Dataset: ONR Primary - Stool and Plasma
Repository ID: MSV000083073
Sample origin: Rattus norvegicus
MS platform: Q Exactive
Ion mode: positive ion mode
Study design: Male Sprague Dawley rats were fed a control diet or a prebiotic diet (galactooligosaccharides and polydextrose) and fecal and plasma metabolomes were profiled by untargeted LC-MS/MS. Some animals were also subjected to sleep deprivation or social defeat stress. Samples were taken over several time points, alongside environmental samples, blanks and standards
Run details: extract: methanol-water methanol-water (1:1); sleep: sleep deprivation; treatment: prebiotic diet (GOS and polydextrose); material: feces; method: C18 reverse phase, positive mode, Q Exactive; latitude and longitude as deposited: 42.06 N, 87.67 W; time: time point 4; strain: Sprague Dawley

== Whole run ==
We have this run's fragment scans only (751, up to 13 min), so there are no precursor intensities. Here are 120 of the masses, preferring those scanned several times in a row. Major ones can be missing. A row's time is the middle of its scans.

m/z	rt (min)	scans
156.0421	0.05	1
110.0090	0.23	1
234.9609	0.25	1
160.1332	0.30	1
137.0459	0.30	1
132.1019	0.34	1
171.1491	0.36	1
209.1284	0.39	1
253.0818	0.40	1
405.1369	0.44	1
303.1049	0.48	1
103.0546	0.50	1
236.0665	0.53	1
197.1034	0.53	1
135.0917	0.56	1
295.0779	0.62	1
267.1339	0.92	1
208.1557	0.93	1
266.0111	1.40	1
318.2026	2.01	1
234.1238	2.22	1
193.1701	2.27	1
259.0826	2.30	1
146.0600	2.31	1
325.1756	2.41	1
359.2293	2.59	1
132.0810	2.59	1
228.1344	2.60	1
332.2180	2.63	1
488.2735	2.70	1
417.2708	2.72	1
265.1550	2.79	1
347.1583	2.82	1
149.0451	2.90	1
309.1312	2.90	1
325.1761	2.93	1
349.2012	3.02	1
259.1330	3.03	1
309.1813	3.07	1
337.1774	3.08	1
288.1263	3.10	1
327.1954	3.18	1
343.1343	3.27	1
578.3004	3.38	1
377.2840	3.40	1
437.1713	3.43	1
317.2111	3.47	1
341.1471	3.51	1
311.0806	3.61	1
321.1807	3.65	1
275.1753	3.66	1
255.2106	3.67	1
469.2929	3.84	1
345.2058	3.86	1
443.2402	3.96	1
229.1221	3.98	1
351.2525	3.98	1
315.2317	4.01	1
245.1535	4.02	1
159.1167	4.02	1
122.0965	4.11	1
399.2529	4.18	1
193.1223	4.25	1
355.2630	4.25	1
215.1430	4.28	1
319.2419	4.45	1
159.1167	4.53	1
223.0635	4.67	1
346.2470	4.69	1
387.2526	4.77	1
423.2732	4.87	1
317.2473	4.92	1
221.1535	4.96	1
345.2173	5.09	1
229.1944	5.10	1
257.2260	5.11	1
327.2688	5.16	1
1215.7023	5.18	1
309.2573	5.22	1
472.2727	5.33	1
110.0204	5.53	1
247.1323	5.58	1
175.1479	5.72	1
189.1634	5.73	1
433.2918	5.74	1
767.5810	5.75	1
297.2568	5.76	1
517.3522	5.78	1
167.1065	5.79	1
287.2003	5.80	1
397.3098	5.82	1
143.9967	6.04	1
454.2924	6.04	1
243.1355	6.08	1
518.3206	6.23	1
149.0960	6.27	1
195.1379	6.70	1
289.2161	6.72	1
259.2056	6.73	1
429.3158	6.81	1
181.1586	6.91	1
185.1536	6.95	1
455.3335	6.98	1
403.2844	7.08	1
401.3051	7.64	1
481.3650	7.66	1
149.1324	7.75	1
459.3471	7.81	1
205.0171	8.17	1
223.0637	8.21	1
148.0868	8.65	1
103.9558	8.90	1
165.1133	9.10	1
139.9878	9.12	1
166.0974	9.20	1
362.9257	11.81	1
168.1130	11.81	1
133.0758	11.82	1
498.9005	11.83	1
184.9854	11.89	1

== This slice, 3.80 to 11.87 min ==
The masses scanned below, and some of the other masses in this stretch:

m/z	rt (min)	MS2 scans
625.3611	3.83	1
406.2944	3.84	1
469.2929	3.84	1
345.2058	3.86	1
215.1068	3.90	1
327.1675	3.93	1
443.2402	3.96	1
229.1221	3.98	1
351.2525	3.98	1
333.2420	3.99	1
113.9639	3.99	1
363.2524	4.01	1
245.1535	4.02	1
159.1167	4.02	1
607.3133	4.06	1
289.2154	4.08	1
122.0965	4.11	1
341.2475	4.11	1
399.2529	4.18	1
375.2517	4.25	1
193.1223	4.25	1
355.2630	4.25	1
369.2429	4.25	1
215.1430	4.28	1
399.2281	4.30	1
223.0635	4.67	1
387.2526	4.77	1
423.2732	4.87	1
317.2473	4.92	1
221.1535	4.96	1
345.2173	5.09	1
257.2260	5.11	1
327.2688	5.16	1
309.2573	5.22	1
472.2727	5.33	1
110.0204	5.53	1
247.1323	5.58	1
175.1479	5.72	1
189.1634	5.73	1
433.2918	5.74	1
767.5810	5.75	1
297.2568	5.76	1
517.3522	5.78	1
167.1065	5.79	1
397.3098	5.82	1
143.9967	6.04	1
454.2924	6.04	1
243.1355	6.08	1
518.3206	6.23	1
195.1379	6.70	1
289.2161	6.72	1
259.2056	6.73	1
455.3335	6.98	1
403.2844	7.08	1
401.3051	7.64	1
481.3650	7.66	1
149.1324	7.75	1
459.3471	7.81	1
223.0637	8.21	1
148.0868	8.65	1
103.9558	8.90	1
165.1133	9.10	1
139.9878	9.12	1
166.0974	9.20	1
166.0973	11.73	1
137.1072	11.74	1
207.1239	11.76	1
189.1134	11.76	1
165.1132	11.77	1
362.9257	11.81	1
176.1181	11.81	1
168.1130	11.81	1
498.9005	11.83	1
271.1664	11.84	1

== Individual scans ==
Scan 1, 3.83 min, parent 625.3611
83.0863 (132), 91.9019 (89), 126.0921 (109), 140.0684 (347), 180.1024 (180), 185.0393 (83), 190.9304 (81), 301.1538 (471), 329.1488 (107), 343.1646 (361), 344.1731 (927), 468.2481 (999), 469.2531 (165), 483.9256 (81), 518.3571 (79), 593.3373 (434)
C34H49N4O7+; most likely C34H48N4O7 as [M+H]+. No structure assigned.

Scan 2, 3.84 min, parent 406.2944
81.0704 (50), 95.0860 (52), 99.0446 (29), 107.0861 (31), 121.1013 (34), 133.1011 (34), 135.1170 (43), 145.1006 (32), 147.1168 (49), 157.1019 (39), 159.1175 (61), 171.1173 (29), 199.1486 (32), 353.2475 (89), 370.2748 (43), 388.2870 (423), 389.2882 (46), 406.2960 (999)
Composition C24H40NO4+; not identified further.

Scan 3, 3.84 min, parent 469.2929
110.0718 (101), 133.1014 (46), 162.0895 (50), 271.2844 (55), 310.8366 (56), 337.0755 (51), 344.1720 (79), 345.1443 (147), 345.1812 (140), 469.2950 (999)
Composition C27H42NaO5+; not identified further. This ion alone may not settle the call.

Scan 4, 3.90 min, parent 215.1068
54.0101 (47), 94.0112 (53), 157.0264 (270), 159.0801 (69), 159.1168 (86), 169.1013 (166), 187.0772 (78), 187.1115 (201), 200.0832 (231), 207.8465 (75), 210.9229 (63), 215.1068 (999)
Composition C14H15O2+; not identified further. (p = 1.00).
Peak assignments:
  159.0801 = C11H11O+ (C3H4O lost)
  159.1168 = C12H15+ (C2O2 lost)
  169.1013 = C13H13+ (CH2O2 lost)
  187.1115 = C13H15O+ (CO lost)
  200.0832 = C13H12O2+•
  215.1068 = precursor

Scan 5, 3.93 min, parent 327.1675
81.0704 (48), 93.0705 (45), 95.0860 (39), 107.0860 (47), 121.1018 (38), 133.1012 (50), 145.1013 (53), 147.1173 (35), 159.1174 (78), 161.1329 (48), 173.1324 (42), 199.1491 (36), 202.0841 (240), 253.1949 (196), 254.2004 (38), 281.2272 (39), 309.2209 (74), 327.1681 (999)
Best ion formula, uncertain: C17H24N2NaO3+. A better scan would help confirm this. (p = 0.79).
Peak assignments:
  81.0704 = C6H9+
  93.0705 = C7H9+
  95.0860 = C7H11+
  107.0860 = C8H11+
  121.1018 = C9H13+
  133.1012 = C10H13+
  145.1013 = C11H13+
  147.1173 = C11H15+
  159.1174 = C12H15+
  161.1329 = C12H17+
  173.1324 = C13H17+
  199.1491 = C15H19+
  202.0841 = C10H13NNaO2+
  327.1681 = precursor

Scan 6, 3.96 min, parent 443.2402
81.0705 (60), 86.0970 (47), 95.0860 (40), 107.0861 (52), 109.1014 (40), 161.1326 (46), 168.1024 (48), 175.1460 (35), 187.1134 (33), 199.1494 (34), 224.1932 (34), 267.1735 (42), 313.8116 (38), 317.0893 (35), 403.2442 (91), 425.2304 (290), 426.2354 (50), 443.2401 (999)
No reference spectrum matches. No confident formula. Neutral losses: H2O to 425.2304. Low-mass fragments fit 168.1024 C9H14NO2+, 161.1326 C12H17+, 109.1014 C8H13+, 107.0861 C8H11+, 95.0860 C7H11+, 86.0970 C5H12N+, 81.0705 C6H9+.

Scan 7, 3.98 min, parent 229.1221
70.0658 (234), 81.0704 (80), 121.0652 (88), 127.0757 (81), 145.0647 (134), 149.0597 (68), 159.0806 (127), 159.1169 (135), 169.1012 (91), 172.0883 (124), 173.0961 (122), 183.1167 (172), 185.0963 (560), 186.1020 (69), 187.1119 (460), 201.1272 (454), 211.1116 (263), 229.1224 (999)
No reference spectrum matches. No confident formula. Neutral losses: H2O to 211.1116, CO to 201.1272, C2H2O to 187.1119, CH2O2 to 183.1167. Low-mass fragments fit 169.1012 C13H13+, 159.1169 C12H15+, 145.0647 C10H9O+, 127.0757 C7H11O2+, 121.0652 C8H9O+, 81.0704 C6H9+, 70.0658 C4H8N+.

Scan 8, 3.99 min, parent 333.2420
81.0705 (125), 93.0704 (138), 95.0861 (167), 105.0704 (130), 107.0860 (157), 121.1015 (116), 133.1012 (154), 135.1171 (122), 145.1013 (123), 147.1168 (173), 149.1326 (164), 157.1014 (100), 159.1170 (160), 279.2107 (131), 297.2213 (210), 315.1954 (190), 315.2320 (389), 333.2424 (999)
C21H33O3+; most likely C21H32O3 as [M+H]+. No structure assigned. (p = 0.88).
Peak assignments:
  81.0705 = C6H9+
  93.0704 = C7H9+
  95.0861 = C7H11+
  105.0704 = C8H9+
  107.0860 = C8H11+
  121.1015 = C9H13+
  133.1012 = C10H13+
  135.1171 = C10H15+
  145.1013 = C11H13+
  147.1168 = C11H15+
  149.1326 = C11H17+
  157.1014 = C12H13+
  159.1170 = C12H15+
  279.2107 = C21H27+ (3 H2O lost)
  297.2213 = C21H29O+ (2 H2O lost)
  315.2320 = C21H31O2+ (H2O lost)
  333.2424 = precursor

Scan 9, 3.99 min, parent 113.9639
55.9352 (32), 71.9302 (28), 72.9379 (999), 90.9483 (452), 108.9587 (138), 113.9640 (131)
Probably not a sample metabolite as such: iron adduct ion, FeC2H4NO+. (p = 0.97)

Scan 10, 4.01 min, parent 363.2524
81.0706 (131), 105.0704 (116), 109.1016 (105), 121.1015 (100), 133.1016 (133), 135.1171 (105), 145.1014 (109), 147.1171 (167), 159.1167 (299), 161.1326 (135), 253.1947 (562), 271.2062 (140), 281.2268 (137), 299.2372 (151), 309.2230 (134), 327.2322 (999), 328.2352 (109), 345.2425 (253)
C22H35O4+; most likely C22H34O4 as [M+H]+. No structure assigned. (p = 0.84). Class: Steroids and steroid derivatives.
Peak assignments:
  81.0706 = C6H9+
  105.0704 = C8H9+
  109.1016 = C8H13+
  121.1015 = C9H13+
  133.1016 = C10H13+
  135.1171 = C10H15+
  145.1014 = C11H13+
  147.1171 = C11H15+
  159.1167 = C12H15+
  161.1326 = C12H17+
  253.1947 = C19H25+
  271.2062 = C19H27O+ (C3H8O3 lost)
  281.2268 = C21H29+
  299.2372 = C21H31O+ (CH2O2 + H2O lost)
  309.2230 = C22H29O+ (3 H2O lost)
  327.2322 = C22H31O2+ (2 H2O lost)
  345.2425 = C22H33O3+ (H2O lost)
Ranked candidates:
  Dinorhyocholic acid, CC(C(=O)O)C1CCC2C3C(O)C(O)C4CC(O)CCC4(C)C3CCC12C as [M+H-H2O]+: 12%
  CC1C(=O)OC2CC3C4CCC5CC(O)C(O)CC5(C)C4CCC3(C)C21 as [M+H]+: 9%
  CC(C(=O)O)C1CCC2C3CCC4CC(O)CCC4(C)C3C(=O)CC12C as [M+H]+: 8%
  Dinoravicholic acid, CC(C(=O)O)C1C(O)CC2C3C(O)CC4CC(O)CCC4(C)C3CCC21C as [M+H-H2O]+: 7%
  not listed: 64%

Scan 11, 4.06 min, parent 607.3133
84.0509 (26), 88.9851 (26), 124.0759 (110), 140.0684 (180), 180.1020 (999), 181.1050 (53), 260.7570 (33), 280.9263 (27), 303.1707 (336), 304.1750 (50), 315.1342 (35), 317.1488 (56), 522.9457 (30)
Best ion formula, uncertain: C33H43N4O7+. (p = 0.72).
Peak assignments:
  124.0759 = C7H10NO+
  180.1020 = C10H14NO2+
  303.1707 = C17H23N2O3+

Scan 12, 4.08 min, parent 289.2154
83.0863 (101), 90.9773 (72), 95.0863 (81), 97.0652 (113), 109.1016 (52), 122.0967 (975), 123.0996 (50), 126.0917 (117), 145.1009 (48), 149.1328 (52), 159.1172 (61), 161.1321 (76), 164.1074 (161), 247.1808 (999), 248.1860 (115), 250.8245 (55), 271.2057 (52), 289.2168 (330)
Best ion formula, uncertain: C19H29O2+. A better scan would help confirm this. Much of the strong signal is not assigned to this ion.

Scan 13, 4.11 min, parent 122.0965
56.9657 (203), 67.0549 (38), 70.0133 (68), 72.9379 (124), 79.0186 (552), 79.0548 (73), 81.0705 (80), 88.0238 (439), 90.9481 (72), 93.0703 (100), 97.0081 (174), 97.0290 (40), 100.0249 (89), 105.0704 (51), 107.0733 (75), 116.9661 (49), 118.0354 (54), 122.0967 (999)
C8H12N+; most likely C8H11N as [M+H]+. No structure assigned.

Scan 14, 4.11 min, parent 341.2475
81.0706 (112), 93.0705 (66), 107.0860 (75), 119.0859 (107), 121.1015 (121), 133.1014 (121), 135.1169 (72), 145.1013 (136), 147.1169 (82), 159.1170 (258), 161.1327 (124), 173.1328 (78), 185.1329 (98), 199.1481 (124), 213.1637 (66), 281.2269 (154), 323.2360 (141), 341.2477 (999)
C23H33O2+; most likely C23H36O4 as [M+H-2H2O]+. No structure assigned. (p = 0.84). Class: Steroids and steroid derivatives.
Peak assignments:
  81.0706 = C6H9+
  93.0705 = C7H9+
  107.0860 = C8H11+
  119.0859 = C9H11+
  121.1015 = C9H13+
  133.1014 = C10H13+
  135.1169 = C10H15+
  145.1013 = C11H13+
  147.1169 = C11H15+
  159.1170 = C12H15+
  161.1327 = C12H17+
  173.1328 = C13H17+
  185.1329 = C14H17+
  199.1481 = C15H19+
  213.1637 = C16H21+
  281.2269 = C21H29+ (C2H4O2 lost)
  341.2477 = precursor
Ranked candidates for C23H36O4 [M+H-2H2O]+:
  CC(CC(=O)O)C1CCC2C3C=CC4CC(O)CCC4(C)C3CC(O)C12C: 8%
  CC(CC(=O)O)C1C=CC2C3C(O)CC4CC(O)CCC4(C)C3CCC12C (in silico): 3%
  not listed: 89%

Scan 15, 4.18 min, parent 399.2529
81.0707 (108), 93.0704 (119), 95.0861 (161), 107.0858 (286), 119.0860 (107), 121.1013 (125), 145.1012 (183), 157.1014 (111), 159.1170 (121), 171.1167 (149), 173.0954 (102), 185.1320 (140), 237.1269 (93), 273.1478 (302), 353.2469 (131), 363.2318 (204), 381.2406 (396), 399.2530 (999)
Composition C25H35O4+; not identified further. (p = 1.00).
Peak assignments:
  81.0707 = C6H9+
  93.0704 = C7H9+
  95.0861 = C7H11+
  107.0858 = C8H11+
  119.0860 = C9H11+
  121.1013 = C9H13+
  145.1012 = C11H13+
  157.1014 = C12H13+
  159.1170 = C12H15+
  171.1167 = C13H15+
  185.1320 = C14H17+
  363.2318 = C25H31O2+ (2 H2O lost)
  399.2530 = precursor

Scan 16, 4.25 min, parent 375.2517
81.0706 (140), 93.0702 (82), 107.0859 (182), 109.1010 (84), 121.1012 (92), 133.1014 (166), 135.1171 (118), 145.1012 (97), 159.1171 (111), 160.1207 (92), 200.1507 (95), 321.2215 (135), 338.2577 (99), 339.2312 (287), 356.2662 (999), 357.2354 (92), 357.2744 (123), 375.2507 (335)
Composition C23H35O4+; not identified further.

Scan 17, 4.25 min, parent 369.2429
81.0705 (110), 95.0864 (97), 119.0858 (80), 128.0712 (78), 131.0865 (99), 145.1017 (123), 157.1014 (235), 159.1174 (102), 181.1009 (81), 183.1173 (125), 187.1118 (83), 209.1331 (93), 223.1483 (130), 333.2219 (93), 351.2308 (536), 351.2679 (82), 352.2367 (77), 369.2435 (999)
Composition C24H33O3+; not identified further. (p = 0.97).
Peak assignments:
  81.0705 = C6H9+
  95.0864 = C7H11+
  119.0858 = C9H11+
  131.0865 = C10H11+
  145.1017 = C11H13+
  157.1014 = C12H13+
  159.1174 = C12H15+
  181.1009 = C14H13+
  183.1173 = C14H15+
  187.1118 = C13H15O+
  209.1331 = C16H17+
  223.1483 = C17H19+
  333.2219 = C24H29O+ (2 H2O lost)
  369.2435 = precursor
Ranked candidates:
  12alpha-hydroxy-3-oxochola-4,6-dien-24-oate, CC(CCC(=O)O)C1CCC2C3C=CC4=CC(=O)CCC4(C)C3CC(O)C12C as [M+H-H2O]+: 5%
  7beta-hydroxy-3,12-dioxo-5beta-cholan-24-oate, CC(CCC(=O)O)C1CCC2C3C(O)CC4CC(=O)CCC4(C)C3CC(=O)C12C as [M+H-2H2O]+: 5%
  3alpha,12alpha-Dihydroxy-6-oxo-5beta-chol-7-en-24-oic Acid, CC(CCC(=O)O)C1CCC2C3=CC(=O)C4CC(O)CCC4(C)C3CC(O)C21C as [M+H-2H2O]+: 5%
  not listed: 85%

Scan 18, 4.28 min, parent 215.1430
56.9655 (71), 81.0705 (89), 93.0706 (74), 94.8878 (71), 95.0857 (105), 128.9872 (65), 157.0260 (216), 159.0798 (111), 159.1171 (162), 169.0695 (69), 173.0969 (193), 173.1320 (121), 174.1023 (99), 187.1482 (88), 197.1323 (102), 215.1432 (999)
C15H19O+; most likely C15H20O2 as [M+H-H2O]+. No structure assigned. A better scan would help confirm this. (p = 0.71).
Peak assignments:
  81.0705 = C6H9+
  93.0706 = C7H9+
  95.0857 = C7H11+
  159.1171 = C12H15+ (C3H4O lost)
  173.0969 = C12H13O+ (C3H6 lost)
  173.1320 = C13H17+ (C2H2O lost)
  187.1482 = C14H19+ (CO lost)
  197.1323 = C15H17+ (H2O lost)
  215.1432 = precursor
Ranked candidates for C15H20O2 [M+H-H2O]+:
  C=C1C(=O)OC2CC3(C)CCCC(=C)C3CC12: 26%
  C=C(C(=O)O)C1CC=C(C)C2CC=C(C)C2C1: 7%
  beta-Cyclocostunolide, C=C1C(=O)OC2C1CCC1(C)CCCC(=C)C21: 4%
  not listed: 63%

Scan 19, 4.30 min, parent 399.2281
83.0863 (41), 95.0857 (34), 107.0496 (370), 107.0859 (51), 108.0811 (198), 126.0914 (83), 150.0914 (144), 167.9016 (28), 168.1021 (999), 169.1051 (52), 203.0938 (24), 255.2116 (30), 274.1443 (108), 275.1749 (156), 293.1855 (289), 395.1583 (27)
C23H31N2O4+; most likely C23H30N2O4 as [M+H]+. No structure assigned. (p = 0.84).
Peak assignments:
  83.0863 = C6H11+
  107.0496 = C7H7O+
  107.0859 = C8H11+
  108.0811 = C7H10N+
  126.0914 = C7H12NO+
  150.0914 = C9H12NO+
  168.1021 = C9H14NO2+
  274.1443 = C16H20NO3+

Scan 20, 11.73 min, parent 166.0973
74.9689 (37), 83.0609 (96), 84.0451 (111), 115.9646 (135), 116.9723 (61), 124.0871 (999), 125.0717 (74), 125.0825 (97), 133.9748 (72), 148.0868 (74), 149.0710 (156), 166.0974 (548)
Composition C8H12N3O+; not identified further. (p = 0.96).
Peak assignments:
  83.0609 = C4H7N2+ (C4H5NO lost)
  84.0451 = C4H6NO+ (C4H6N2 lost)
  124.0871 = C6H10N3+ (C2H2O lost)
  125.0717 = C6H9N2O+ (C2H3N lost)
  148.0868 = C8H10N3+ (H2O lost)
  149.0710 = C8H9N2O+ (NH3 lost)
  166.0974 = precursor

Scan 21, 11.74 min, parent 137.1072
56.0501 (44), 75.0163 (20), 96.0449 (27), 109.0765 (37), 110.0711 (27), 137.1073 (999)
Composition C8H13N2+; not identified further. (p = 0.94).
Peak assignments:
  56.0501 = C3H6N+ (C5H7N lost)
  109.0765 = C6H9N2+ (C2H4 lost)
  137.1073 = precursor

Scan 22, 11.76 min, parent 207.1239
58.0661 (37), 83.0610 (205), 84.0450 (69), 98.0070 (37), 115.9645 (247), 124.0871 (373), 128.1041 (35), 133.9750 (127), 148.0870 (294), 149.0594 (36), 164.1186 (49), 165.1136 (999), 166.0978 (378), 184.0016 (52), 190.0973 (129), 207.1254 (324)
Composition C10H15N4O+; not identified further. (p = 0.95).
Peak assignments:
  83.0610 = C4H7N2+
  84.0450 = C4H6NO+
  124.0871 = C6H10N3+ (C4H5NO lost)
  148.0870 = C8H10N3+ (C2H5NO lost)
  164.1186 = C9H14N3+ (HNCO lost)
  165.1136 = C8H13N4+ (C2H2O lost)
  166.0978 = C8H12N3O+ (C2H3N lost)
  190.0973 = C10H12N3O+ (NH3 lost)
  207.1254 = precursor

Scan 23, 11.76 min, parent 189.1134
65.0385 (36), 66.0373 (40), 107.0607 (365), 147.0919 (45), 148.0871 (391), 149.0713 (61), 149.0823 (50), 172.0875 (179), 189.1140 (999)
Composition C10H13N4+; not identified further. (p = 0.99).
Peak assignments:
  65.0385 = C5H5+
  107.0607 = C6H7N2+ (C4H6N2 lost)
  147.0919 = C9H11N2+ (CH2N2 lost)
  148.0871 = C8H10N3+ (C2H3N lost)
  149.0823 = C7H9N4+ (C3H4 lost)
  172.0875 = C10H10N3+ (NH3 lost)
  189.1140 = precursor

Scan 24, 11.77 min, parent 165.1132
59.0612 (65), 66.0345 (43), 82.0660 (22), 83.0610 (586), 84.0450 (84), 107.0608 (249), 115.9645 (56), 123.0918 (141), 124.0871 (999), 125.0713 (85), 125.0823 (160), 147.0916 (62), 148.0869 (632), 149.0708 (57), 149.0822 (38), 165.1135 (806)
Composition C8H13N4+; not identified further. (p = 1.00).
Peak assignments:
  59.0612 = C2H7N2+
  66.0345 = C4H4N+ (C4H9N3 lost)
  83.0610 = C4H7N2+ (C4H6N2 lost)
  107.0608 = C6H7N2+ (C2H6N2 lost)
  123.0918 = C7H11N2+ (CH2N2 lost)
  124.0871 = C6H10N3+ (C2H3N lost)
  125.0823 = C5H9N4+ (C3H4 lost)
  148.0869 = C8H10N3+ (NH3 lost)
  165.1135 = precursor

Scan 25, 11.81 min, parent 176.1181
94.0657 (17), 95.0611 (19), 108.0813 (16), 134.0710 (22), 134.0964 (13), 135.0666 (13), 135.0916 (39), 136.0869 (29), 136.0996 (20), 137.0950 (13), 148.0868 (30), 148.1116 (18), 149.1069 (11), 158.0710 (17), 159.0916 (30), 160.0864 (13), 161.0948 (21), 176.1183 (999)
Composition C10H14N3+; not identified further. (p = 0.99).
Peak assignments:
  94.0657 = C6H8N+ (C4H6N2 lost)
  95.0611 = C5H7N2+ (C5H7N lost)
  108.0813 = C7H10N+ (C3H4N2 lost)
  134.0710 = C7H8N3+ (C3H6 lost)
  134.0964 = C9H12N+ (CH2N2 lost)
  135.0916 = C8H11N2+ (C2H3N lost)
  136.0869 = C7H10N3+ (C3H4 lost)
  136.0996 = C8H12N2+•
  137.0950 = C7H11N3+•
  148.0868 = C8H10N3+ (C2H4 lost)
  149.1069 = C9H13N2+ (HCN lost)
  159.0916 = C10H11N2+ (NH3 lost)
  160.0864 = C9H10N3+ (CH4 lost)
  161.0948 = C9H11N3+•
  176.1183 = precursor

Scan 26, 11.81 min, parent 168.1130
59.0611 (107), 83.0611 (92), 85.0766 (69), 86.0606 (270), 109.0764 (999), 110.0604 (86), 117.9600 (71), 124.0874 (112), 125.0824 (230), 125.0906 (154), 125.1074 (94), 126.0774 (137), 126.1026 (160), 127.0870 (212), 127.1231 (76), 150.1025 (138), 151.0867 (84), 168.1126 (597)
C8H14N3O+; most likely C8H13N3O as [M+H]+. No structure assigned. (p = 0.85).
Peak assignments:
  59.0611 = C2H7N2+
  83.0611 = C4H7N2+ (C4H7NO lost)
  85.0766 = C4H9N2+ (C4H5NO lost)
  86.0606 = C4H8NO+ (C4H6N2 lost)
  109.0764 = C6H9N2+ (C2H5NO lost)
  110.0604 = C6H8NO+ (C2H6N2 lost)
  124.0874 = C6H10N3+ (C2H4O lost)
  125.1074 = C7H13N2+ (HNCO lost)
  126.1026 = C6H12N3+ (C2H2O lost)
  127.0870 = C6H11N2O+ (C2H3N lost)
  150.1025 = C8H12N3+ (H2O lost)
  151.0867 = C8H11N2O+ (NH3 lost)
  168.1126 = precursor

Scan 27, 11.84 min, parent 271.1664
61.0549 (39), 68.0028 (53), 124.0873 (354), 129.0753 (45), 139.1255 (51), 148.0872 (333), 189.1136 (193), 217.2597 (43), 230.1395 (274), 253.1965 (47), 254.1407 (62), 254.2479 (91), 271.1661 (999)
Composition C14H19N6+; not identified further. This ion alone may not settle the call. (p = 0.96).
Peak assignments:
  124.0873 = C6H10N3+
  148.0872 = C8H10N3+
  189.1136 = C10H13N4+ (C4H6N2 lost)
  254.1407 = C14H16N5+ (NH3 lost)
  271.1661 = precursor

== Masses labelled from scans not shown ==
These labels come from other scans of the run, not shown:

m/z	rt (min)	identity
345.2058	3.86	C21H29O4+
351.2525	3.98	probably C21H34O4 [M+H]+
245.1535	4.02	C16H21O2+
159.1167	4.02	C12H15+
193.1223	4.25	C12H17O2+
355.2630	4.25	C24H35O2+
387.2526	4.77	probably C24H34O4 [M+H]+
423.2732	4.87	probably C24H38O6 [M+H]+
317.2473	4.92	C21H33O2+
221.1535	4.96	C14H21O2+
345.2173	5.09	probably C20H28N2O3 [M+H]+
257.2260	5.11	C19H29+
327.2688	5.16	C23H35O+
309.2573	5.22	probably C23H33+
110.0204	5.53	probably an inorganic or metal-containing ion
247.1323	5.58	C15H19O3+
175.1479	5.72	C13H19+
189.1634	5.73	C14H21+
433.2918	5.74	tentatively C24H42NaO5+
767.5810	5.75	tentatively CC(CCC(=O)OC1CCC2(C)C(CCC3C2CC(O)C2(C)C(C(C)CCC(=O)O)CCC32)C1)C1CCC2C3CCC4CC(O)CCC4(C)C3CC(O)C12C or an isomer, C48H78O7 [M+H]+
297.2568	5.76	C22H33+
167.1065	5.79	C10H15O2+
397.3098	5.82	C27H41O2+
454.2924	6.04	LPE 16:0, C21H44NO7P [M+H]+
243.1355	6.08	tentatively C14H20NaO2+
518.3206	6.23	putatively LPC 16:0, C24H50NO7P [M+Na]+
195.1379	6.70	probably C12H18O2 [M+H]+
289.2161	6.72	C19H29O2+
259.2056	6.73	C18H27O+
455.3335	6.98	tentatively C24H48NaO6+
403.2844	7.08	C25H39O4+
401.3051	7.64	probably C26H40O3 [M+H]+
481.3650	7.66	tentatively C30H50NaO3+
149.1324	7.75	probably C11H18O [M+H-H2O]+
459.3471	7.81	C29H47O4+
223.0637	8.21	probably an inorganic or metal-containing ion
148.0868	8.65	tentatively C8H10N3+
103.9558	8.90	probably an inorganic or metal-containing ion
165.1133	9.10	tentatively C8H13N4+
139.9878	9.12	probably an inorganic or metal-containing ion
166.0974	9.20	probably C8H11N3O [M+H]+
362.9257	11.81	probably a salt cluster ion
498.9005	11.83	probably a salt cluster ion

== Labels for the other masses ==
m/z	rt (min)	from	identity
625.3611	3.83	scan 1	probably C34H48N4O7 [M+H]+
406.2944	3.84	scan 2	probably C24H40NO4+
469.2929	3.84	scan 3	probably C27H42NaO5+
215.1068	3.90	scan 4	C14H15O2+
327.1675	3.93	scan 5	tentatively C17H24N2NaO3+
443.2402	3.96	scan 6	unknown
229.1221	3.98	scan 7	unknown
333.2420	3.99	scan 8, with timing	probably [M+H-H2O]+ of the molecule that gives 351.2525 (C21H34O4)
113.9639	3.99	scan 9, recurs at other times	probably an iron adduct ion (perhaps background, or a peak's tail)
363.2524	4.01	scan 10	probably C22H34O4 [M+H]+
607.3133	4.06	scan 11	tentatively C33H43N4O7+
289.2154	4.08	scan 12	tentatively C19H29O2+ (the spectrum may be mixed)
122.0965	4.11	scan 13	probably C8H11N [M+H]+
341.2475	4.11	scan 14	probably C23H36O4 [M+H-2H2O]+
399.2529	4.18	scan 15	C25H35O4+
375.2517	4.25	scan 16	probably C23H35O4+
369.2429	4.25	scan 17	C24H33O3+
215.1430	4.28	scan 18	probably C15H20O2 [M+H-H2O]+
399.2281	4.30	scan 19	probably C23H30N2O4 [M+H]+
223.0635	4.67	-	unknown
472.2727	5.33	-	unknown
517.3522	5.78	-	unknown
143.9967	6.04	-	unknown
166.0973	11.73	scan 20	C8H12N3O+
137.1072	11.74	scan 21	C8H13N2+
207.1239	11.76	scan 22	C10H15N4O+
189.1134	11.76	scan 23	C10H13N4+
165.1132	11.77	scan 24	C8H13N4+
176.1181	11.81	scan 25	C10H14N3+
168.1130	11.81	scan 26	probably C8H13N3O [M+H]+
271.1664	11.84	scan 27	probably C14H19N6+

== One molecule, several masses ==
- At 3.98 min, 2 masses probably come from one molecule, C21H34O4: 351.2525 [M+H]+ and 333.2420 [M+H-H2O]+.